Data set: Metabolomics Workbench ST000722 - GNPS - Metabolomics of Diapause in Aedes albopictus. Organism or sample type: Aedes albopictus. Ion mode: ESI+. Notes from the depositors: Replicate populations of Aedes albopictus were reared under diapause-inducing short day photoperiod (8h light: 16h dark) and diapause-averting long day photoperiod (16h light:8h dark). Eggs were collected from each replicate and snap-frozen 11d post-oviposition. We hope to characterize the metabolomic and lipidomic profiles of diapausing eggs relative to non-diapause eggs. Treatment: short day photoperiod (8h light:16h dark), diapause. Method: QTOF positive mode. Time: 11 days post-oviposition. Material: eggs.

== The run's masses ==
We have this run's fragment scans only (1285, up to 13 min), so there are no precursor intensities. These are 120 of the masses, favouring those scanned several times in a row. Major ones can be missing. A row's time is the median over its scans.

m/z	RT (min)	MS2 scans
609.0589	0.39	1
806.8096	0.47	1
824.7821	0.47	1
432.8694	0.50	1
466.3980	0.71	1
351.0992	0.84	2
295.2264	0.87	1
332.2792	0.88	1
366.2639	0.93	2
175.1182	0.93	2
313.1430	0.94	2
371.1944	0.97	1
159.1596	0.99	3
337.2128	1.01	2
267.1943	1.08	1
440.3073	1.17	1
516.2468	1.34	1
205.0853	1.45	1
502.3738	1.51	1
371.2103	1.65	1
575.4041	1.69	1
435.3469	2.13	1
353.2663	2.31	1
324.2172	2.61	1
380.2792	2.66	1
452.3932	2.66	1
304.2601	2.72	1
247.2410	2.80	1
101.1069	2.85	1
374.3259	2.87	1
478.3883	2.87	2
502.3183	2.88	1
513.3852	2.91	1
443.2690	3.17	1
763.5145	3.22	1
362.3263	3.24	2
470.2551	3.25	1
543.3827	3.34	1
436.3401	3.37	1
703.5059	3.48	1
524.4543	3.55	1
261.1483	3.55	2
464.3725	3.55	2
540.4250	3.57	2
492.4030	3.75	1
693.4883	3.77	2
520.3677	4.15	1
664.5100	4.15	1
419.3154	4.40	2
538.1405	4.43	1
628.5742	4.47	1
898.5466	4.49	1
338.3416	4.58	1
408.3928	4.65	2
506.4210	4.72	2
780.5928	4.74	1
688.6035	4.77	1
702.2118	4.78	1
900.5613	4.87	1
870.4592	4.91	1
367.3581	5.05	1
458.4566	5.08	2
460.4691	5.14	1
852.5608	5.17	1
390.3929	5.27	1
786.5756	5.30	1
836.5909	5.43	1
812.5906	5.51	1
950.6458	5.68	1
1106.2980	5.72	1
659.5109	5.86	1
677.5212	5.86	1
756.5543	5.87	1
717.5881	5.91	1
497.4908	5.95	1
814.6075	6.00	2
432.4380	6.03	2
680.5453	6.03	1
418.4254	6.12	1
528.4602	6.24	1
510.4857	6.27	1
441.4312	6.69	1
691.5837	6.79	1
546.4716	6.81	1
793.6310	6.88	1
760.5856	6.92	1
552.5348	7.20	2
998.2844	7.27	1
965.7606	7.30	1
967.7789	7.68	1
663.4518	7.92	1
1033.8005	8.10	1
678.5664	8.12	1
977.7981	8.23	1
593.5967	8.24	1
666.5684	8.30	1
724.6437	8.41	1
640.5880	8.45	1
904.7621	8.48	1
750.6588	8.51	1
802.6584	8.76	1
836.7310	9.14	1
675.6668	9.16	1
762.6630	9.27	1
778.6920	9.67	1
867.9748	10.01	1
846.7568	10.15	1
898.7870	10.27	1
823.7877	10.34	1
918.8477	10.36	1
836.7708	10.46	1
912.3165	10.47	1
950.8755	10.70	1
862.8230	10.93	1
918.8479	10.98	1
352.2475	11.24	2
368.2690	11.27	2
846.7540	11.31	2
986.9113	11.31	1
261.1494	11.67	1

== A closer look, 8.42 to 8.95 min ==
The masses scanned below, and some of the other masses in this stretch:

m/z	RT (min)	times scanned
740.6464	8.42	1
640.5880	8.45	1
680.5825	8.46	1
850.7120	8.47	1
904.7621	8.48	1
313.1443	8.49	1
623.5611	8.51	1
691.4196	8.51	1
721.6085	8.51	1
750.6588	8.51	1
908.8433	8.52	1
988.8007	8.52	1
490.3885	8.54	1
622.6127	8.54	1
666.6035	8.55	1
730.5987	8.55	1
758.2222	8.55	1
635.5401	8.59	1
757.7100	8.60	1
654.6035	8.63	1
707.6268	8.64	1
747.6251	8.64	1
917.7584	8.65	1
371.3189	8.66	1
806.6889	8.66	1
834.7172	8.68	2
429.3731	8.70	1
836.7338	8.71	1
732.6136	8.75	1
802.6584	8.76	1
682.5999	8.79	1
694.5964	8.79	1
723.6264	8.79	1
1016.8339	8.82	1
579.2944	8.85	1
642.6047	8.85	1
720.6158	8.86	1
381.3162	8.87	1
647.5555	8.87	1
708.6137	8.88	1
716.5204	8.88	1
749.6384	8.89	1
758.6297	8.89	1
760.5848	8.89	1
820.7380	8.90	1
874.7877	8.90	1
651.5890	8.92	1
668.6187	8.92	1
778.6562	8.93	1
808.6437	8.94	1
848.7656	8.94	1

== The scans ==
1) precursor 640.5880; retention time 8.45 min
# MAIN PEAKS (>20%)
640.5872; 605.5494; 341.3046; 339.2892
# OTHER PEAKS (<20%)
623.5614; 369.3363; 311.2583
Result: Lipid: DG 36:1 (C39H74O5, [M+NH4]+). Only the total of carbons and double bonds is known.
Peak assignments: 311.2583: C19H35O3+; 339.2892: C21H39O3+; 341.3046: C21H41O3+; 369.3363: C23H45O3+; 605.5494: C39H73O4+ (H2O + NH3 lost); 623.5614: C39H75O5+ (NH3 lost); 640.5872: C39H78NO5+ precursor

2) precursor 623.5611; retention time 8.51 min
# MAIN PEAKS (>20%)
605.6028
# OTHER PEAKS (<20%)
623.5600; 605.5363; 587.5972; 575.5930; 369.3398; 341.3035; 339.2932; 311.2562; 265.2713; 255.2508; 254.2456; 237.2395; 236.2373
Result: Elutes with scan 1, and the two masses fit one molecule, C39H74O5, as [M+NH4]+ there and [M+H]+ here. That would make the ion C39H75O5+.

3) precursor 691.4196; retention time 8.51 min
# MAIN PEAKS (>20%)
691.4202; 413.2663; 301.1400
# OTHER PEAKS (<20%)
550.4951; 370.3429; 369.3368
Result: Likely formula C40H60O8 ([M+Na]+, ion C40H60NaO8+). (p = 0.74).
Peak assignments: 301.1400: C16H22NaO4+; 369.3368: C23H45O3+; 691.4202: C40H60NaO8+ precursor

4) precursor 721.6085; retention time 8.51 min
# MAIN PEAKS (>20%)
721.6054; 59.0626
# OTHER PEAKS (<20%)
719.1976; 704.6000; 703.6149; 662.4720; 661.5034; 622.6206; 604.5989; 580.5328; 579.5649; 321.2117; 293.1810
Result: Ion formula C43H81N2O6+; adduct and structure open. This ion alone may not settle the call.

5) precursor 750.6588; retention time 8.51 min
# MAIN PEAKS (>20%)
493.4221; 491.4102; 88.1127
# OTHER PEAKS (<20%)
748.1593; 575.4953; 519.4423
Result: Ion formula C46H88NO6+; adduct and structure open. (p = 0.97). Likely class: Glycerolipids.
Peak assignments: 491.4102: C31H55O4+; 493.4221: C31H57O4+; 519.4423: C33H59O4+

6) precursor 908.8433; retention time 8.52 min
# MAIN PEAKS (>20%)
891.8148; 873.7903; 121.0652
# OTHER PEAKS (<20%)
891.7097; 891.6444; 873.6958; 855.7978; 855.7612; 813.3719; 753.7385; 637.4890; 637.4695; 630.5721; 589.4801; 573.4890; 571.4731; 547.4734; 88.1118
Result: Neutral losses: NH3 to 891.8148. Fragments with one fitting formula: 121.0652 C8H9O+. No formula scored well. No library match.

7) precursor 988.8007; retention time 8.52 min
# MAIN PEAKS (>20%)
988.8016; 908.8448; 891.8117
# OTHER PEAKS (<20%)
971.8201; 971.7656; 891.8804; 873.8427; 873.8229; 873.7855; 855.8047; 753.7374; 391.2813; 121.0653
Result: Neutral losses: SO3 to 908.8448. Fragments with one fitting formula: 121.0653 C8H9O+. No formula scored well. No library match.

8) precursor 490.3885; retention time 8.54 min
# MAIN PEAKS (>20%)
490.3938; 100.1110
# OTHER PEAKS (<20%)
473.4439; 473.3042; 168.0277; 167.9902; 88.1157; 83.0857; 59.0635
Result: Ranked ion formulas (unconfirmed): C30H52NO4+ 0.52. Top candidate: [M+H]+ of C30H51NO4. If C30H52NO4+: assigned ions: 100.1110 C6H14N+, 83.0857 C6H11+. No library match.

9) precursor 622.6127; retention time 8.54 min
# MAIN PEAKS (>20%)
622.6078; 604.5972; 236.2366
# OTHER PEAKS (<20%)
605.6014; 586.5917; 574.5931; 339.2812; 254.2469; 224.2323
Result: Ion formula C40H80NO3+; adduct and structure open. A better scan would help confirm this.

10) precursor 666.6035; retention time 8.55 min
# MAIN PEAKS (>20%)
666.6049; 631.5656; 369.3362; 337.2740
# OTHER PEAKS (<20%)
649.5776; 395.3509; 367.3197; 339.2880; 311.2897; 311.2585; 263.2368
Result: Lipid: DG 18:2_20:0 (C41H76O5, [M+NH4]+). Chain lengths come from the fragments; sn-positions and double-bond positions are open.
Peak assignments: 263.2368: C18H31O+; 311.2585: C19H35O3+; 337.2740: C21H37O3+; 339.2880: C21H39O3+; 367.3197: C23H43O3+; 369.3362: C23H45O3+; 395.3509: C25H47O3+; 631.5656: C41H75O4+ (H2O + NH3 lost); 649.5776: C41H77O5+ (NH3 lost); 666.6049: C41H80NO5+ precursor

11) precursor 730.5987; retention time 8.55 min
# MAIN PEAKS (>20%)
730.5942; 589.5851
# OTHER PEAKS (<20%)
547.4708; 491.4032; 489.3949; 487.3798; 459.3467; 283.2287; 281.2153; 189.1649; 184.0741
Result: Level 4: C45H80NO6+.
Peak assignments: 487.3798: C31H51O4+; 489.3949: C31H53O4+; 547.4708: C35H63O4+; 730.5942: C45H80NO6+ precursor

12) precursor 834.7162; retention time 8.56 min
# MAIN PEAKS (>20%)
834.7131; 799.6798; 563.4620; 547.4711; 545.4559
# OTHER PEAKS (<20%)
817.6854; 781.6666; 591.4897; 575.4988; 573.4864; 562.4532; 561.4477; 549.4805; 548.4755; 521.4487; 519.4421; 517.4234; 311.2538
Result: Best ion formula, uncertain: C51H96NO7+.
Peak assignments: 519.4421: C33H59O4+; 545.4559: C35H61O4+; 547.4711: C35H63O4+; 561.4477: C35H61O5+; 573.4864: C37H65O4+; 781.6666: C51H89O5+ (2 H2O + NH3 lost); 799.6798: C51H91O6+ (H2O + NH3 lost); 817.6854: C51H93O7+ (NH3 lost); 834.7131: C51H96NO7+ precursor

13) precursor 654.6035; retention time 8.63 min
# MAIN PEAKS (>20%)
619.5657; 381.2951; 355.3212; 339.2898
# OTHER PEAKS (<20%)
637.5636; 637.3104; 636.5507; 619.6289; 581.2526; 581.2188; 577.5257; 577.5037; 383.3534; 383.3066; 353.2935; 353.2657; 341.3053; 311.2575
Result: Fragments are those of a diacylglycerol. Mass fits DG 18:1_19:0, C40H76O5, as [M+NH4]+.
Peak assignments: 311.2575: C19H35O3+; 339.2898: C21H39O3+; 355.3212: C22H43O3+; 383.3534: C24H47O3+; 619.5657: C40H75O4+ (H2O + NH3 lost)

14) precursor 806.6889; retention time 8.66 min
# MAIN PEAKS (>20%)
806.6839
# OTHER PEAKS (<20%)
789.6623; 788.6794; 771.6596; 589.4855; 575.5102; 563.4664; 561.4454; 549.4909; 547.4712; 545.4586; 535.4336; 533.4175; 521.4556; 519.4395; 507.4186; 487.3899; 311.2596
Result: Best ion formula, uncertain: C49H92NO7+. (p = 0.61).
Peak assignments: 311.2596: C22H33N+•; 519.4395: C33H59O4+; 521.4556: C33H61O4+; 533.4175: C33H57O5+; 535.4336: C33H59O5+; 545.4586: C35H61O4+; 547.4712: C35H63O4+; 563.4664: C35H63O5+; 788.6794: C49H90NO6+ (H2O lost); 789.6623: C49H89O7+ (NH3 lost); 806.6839: C49H92NO7+ precursor

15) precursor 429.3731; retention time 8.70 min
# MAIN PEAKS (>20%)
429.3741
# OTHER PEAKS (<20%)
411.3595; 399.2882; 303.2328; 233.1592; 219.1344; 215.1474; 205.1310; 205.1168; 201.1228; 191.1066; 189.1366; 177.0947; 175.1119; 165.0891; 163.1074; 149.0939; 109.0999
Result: Ion formula C29H49O2+; adduct and structure open. A better scan would help confirm this.

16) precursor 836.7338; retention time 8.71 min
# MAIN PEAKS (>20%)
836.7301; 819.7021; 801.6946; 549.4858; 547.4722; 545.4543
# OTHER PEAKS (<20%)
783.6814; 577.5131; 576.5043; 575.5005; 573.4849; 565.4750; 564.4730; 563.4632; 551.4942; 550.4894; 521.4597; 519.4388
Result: Best ion formula, uncertain: C51H98NO7+.
Peak assignments: 519.4388: C33H59O4+; 547.4722: C35H63O4+; 549.4858: C35H65O4+; 563.4632: C35H63O5+; 575.5005: C37H67O4+; 801.6946: C51H93O6+ (H2O + NH3 lost); 819.7021: C51H95O7+ (NH3 lost); 836.7301: C51H98NO7+ precursor

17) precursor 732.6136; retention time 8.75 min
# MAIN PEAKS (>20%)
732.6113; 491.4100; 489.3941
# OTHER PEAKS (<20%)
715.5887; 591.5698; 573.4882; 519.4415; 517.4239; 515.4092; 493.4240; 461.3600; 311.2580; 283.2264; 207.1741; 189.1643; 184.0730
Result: Lipid: TG 42:4 (C45H78O6, [M+NH4]+).
Peak assignments: 283.2264: C17H31O3+; 311.2580: C19H35O3+; 461.3600: C29H49O4+; 489.3941: C31H53O4+; 491.4100: C31H55O4+; 493.4240: C31H57O4+; 517.4239: C33H57O4+; 591.5698: C39H75O3+; 715.5887: C45H79O6+ (NH3 lost); 732.6113: C45H82NO6+ precursor

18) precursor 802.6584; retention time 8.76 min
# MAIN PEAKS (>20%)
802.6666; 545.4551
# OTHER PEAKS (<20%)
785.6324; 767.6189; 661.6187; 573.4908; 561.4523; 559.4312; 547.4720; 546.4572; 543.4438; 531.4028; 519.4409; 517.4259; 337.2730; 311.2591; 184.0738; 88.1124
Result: Neutral losses: NH3 to 785.6324. Fragments with one fitting formula: 88.1124 C5H14N+. No formula scored well. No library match.

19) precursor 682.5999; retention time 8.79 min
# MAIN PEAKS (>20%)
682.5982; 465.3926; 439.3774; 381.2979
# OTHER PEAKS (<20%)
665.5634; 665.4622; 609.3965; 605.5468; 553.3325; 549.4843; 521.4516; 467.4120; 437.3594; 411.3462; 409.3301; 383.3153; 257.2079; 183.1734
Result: triacylglycerol; TG 38:1; C41H76O6; [M+NH4]+. Sum composition; the individual chains are not resolved.
Peak assignments: 381.2979: C23H41O4+; 383.3153: C23H43O4+; 409.3301: C25H45O4+; 411.3462: C25H47O4+; 439.3774: C27H51O4+; 465.3926: C29H53O4+; 549.4843: C35H65O4+; 605.5468: C39H73O4+ (C2H7NO2 lost); 682.5982: C41H80NO6+ precursor

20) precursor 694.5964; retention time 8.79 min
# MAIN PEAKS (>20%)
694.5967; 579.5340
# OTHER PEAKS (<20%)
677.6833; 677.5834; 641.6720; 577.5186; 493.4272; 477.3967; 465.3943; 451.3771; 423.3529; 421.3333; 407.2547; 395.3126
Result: Best ion formula, uncertain: C42H80NO6+.
Peak assignments: 395.3126: C24H43O4+; 451.3771: C28H51O4+; 465.3943: C29H53O4+; 493.4272: C31H57O4+; 579.5340: C37H71O4+; 694.5967: C42H80NO6+ precursor

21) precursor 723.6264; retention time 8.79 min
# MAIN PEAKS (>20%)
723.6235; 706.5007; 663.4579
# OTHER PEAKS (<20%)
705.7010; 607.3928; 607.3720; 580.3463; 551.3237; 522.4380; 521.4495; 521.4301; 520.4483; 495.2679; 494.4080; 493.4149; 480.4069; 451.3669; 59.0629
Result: Best ion formula, uncertain: C43H83N2O6+. This ion alone may not settle the call.

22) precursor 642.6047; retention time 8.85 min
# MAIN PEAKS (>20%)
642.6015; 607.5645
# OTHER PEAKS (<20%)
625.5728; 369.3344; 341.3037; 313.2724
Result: Best ion formula, uncertain: C39H80NO5+.
Peak assignments: 313.2724: C19H37O3+; 341.3037: C21H41O3+; 369.3344: C23H45O3+; 607.5645: C39H75O4+ (H2O + NH3 lost); 642.6015: C39H80NO5+ precursor

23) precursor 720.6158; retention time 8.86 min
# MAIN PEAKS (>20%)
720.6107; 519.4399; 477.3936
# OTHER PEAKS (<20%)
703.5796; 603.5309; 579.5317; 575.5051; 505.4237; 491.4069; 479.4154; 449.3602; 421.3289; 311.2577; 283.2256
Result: triacylglycerol; TG 41:3; C44H78O6; [M+NH4]+.
Peak assignments: 283.2256: C17H31O3+; 311.2577: C19H35O3+; 449.3602: C28H49O4+; 477.3936: C30H53O4+; 491.4069: C31H55O4+; 505.4237: C32H57O4+; 519.4399: C33H59O4+; 579.5317: C37H71O4+; 720.6107: C44H82NO6+ precursor

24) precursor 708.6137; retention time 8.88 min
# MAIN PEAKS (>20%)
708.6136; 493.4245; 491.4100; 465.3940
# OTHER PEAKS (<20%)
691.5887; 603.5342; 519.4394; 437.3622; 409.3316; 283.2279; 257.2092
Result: Level 3: TG 40:2 | C43H78O6 | [M+NH4]+. Sum composition; the individual chains are not resolved.
Peak assignments: 409.3316: C25H45O4+; 437.3622: C27H49O4+; 465.3940: C29H53O4+; 491.4100: C31H55O4+; 493.4245: C31H57O4+; 519.4394: C33H59O4+; 708.6136: C43H82NO6+ precursor

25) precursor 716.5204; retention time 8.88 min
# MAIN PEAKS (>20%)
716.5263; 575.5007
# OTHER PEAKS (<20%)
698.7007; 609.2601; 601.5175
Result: phosphatidylethanolamine; PE 34:2; C39H74NO8P; [M+H]+. Only the total of carbons and double bonds is known.
Peak assignments: 575.5007: C37H67O4+; 716.5263: C39H75NO8P+ precursor

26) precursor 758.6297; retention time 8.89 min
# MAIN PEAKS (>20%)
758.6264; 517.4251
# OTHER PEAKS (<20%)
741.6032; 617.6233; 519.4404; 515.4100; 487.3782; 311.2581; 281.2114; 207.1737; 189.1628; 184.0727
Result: Lipid: TG 44:5 (C47H80O6, [M+NH4]+). Sum composition; the individual chains are not resolved.
Peak assignments: 189.1628: C14H21+; 311.2581: C19H35O3+; 487.3782: C31H51O4+; 515.4100: C33H55O4+; 517.4251: C33H57O4+; 519.4404: C33H59O4+; 741.6032: C47H81O6+ (NH3 lost); 758.6264: C47H84NO6+ precursor

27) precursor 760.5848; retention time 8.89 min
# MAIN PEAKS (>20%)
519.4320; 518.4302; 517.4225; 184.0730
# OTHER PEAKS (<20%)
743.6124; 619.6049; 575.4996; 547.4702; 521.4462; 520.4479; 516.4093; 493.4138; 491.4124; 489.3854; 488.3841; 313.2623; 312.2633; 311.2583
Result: Level 3: PC 34:1 | C42H82NO8P | [M+H]+.
Peak assignments: 184.0730: C5H15NO4P+; 311.2583: C19H35O3+; 488.3841: C27H55NO4P+; 518.4302: C29H61NO4P+; 520.4479: C29H63NO4P+; 547.4702: C35H63O4+; 575.4996: C37H67O4+; 619.6049: C41H79O3+

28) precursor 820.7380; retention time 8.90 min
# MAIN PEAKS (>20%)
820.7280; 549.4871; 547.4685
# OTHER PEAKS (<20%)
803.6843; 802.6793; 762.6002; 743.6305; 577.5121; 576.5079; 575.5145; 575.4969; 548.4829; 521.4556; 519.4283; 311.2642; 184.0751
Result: Lipid: TG 48:2 (C51H94O6, [M+NH4]+). Sum composition; the individual chains are not resolved.
Peak assignments: 521.4556: C33H61O4+; 547.4685: C35H63O4+; 549.4871: C35H65O4+; 820.7280: C51H98NO6+ precursor

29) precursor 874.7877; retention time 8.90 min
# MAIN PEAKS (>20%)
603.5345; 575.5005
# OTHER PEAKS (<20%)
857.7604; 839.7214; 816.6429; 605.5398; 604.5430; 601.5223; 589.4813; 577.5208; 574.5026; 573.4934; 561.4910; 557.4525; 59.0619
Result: Level 3: TG 52:3 | C55H100O6 | [M+NH4]+.
Peak assignments: 575.5005: C37H67O4+; 577.5208: C37H69O4+; 603.5345: C39H71O4+; 857.7604: C55H101O6+ (NH3 lost)

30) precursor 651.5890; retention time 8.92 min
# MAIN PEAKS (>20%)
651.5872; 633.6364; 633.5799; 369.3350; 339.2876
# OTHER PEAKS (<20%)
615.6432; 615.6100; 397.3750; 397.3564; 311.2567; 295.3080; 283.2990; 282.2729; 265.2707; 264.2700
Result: Best ion formula, uncertain: C41H79O5+. This ion alone may not settle the call. (p = 0.70).
Peak assignments: 283.2990: C19H39O+; 311.2567: C19H35O3+; 339.2876: C21H39O3+; 369.3350: C23H45O3+; 633.5799: C41H77O4+ (H2O lost); 651.5872: C41H79O5+ precursor

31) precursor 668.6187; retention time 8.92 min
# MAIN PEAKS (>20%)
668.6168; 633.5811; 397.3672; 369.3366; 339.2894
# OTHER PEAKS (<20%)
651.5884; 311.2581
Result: Lipid: DG 38:1 (C41H78O5, [M+NH4]+).
Peak assignments: 311.2581: C19H35O3+; 339.2894: C21H39O3+; 369.3366: C23H45O3+; 397.3672: C25H49O3+; 633.5811: C41H77O4+ (H2O + NH3 lost); 651.5884: C41H79O5+ (NH3 lost); 668.6168: C41H82NO5+ precursor

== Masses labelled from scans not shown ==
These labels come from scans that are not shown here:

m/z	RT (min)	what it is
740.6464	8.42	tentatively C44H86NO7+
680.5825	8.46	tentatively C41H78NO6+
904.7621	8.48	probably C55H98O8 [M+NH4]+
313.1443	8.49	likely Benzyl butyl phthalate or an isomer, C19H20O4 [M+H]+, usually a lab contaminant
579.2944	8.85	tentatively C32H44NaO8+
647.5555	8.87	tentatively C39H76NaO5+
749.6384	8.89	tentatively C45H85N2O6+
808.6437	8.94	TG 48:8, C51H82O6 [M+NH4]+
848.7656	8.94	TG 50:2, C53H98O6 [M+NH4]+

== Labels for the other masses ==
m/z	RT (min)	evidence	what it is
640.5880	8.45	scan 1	DG 36:1, C39H74O5 [M+NH4]+
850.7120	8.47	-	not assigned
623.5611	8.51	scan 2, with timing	probably [M+H]+ of the molecule that gives 640.5880 (DG 36:1)
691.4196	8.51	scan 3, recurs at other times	probably C40H60O8 [M+Na]+ (perhaps background, or a peak's tail)
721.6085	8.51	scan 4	probably C43H81N2O6+
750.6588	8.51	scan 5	C46H88NO6+
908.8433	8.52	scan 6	not assigned
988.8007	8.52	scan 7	not assigned
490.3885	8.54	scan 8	not assigned
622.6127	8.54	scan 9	probably C40H80NO3+
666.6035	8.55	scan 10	DG 18:2_20:0, C41H76O5 [M+NH4]+
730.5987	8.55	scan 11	C45H80NO6+
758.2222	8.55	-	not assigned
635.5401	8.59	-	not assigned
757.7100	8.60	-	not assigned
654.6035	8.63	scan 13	DG 18:1_19:0, C40H76O5 [M+NH4]+
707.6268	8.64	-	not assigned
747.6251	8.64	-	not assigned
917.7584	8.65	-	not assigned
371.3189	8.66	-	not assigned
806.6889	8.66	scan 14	tentatively C49H92NO7+
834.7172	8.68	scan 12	tentatively C51H96NO7+
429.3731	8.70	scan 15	probably C29H49O2+
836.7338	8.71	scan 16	tentatively C51H98NO7+
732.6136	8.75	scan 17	TG 42:4, C45H78O6 [M+NH4]+
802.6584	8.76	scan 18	not assigned
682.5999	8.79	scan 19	TG 38:1, C41H76O6 [M+NH4]+
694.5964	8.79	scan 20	tentatively C42H80NO6+
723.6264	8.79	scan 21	tentatively C43H83N2O6+
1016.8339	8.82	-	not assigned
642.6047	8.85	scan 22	tentatively C39H80NO5+
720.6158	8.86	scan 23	TG 41:3, C44H78O6 [M+NH4]+
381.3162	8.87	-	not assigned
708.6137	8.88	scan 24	TG 40:2, C43H78O6 [M+NH4]+
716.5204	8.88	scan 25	PE 34:2, C39H74NO8P [M+H]+
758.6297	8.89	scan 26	TG 44:5, C47H80O6 [M+NH4]+
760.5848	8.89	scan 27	PC 34:1, C42H82NO8P [M+H]+
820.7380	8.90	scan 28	TG 48:2, C51H94O6 [M+NH4]+
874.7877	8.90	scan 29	TG 52:3, C55H100O6 [M+NH4]+
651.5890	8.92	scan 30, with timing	probably [M+H]+ of the molecule that gives 668.6187 (DG 38:1)
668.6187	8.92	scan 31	DG 38:1, C41H78O5 [M+NH4]+
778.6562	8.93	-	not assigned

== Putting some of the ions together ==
- At 8.45 min, 2 masses probably come from one molecule, DG 36:1 (C39H74O5): 640.5880 [M+NH4]+ and 623.5611 [M+H]+.
- At 8.92 min, 2 masses probably come from one molecule, DG 38:1 (C41H78O5): 668.6187 [M+NH4]+ and 651.5890 [M+H]+.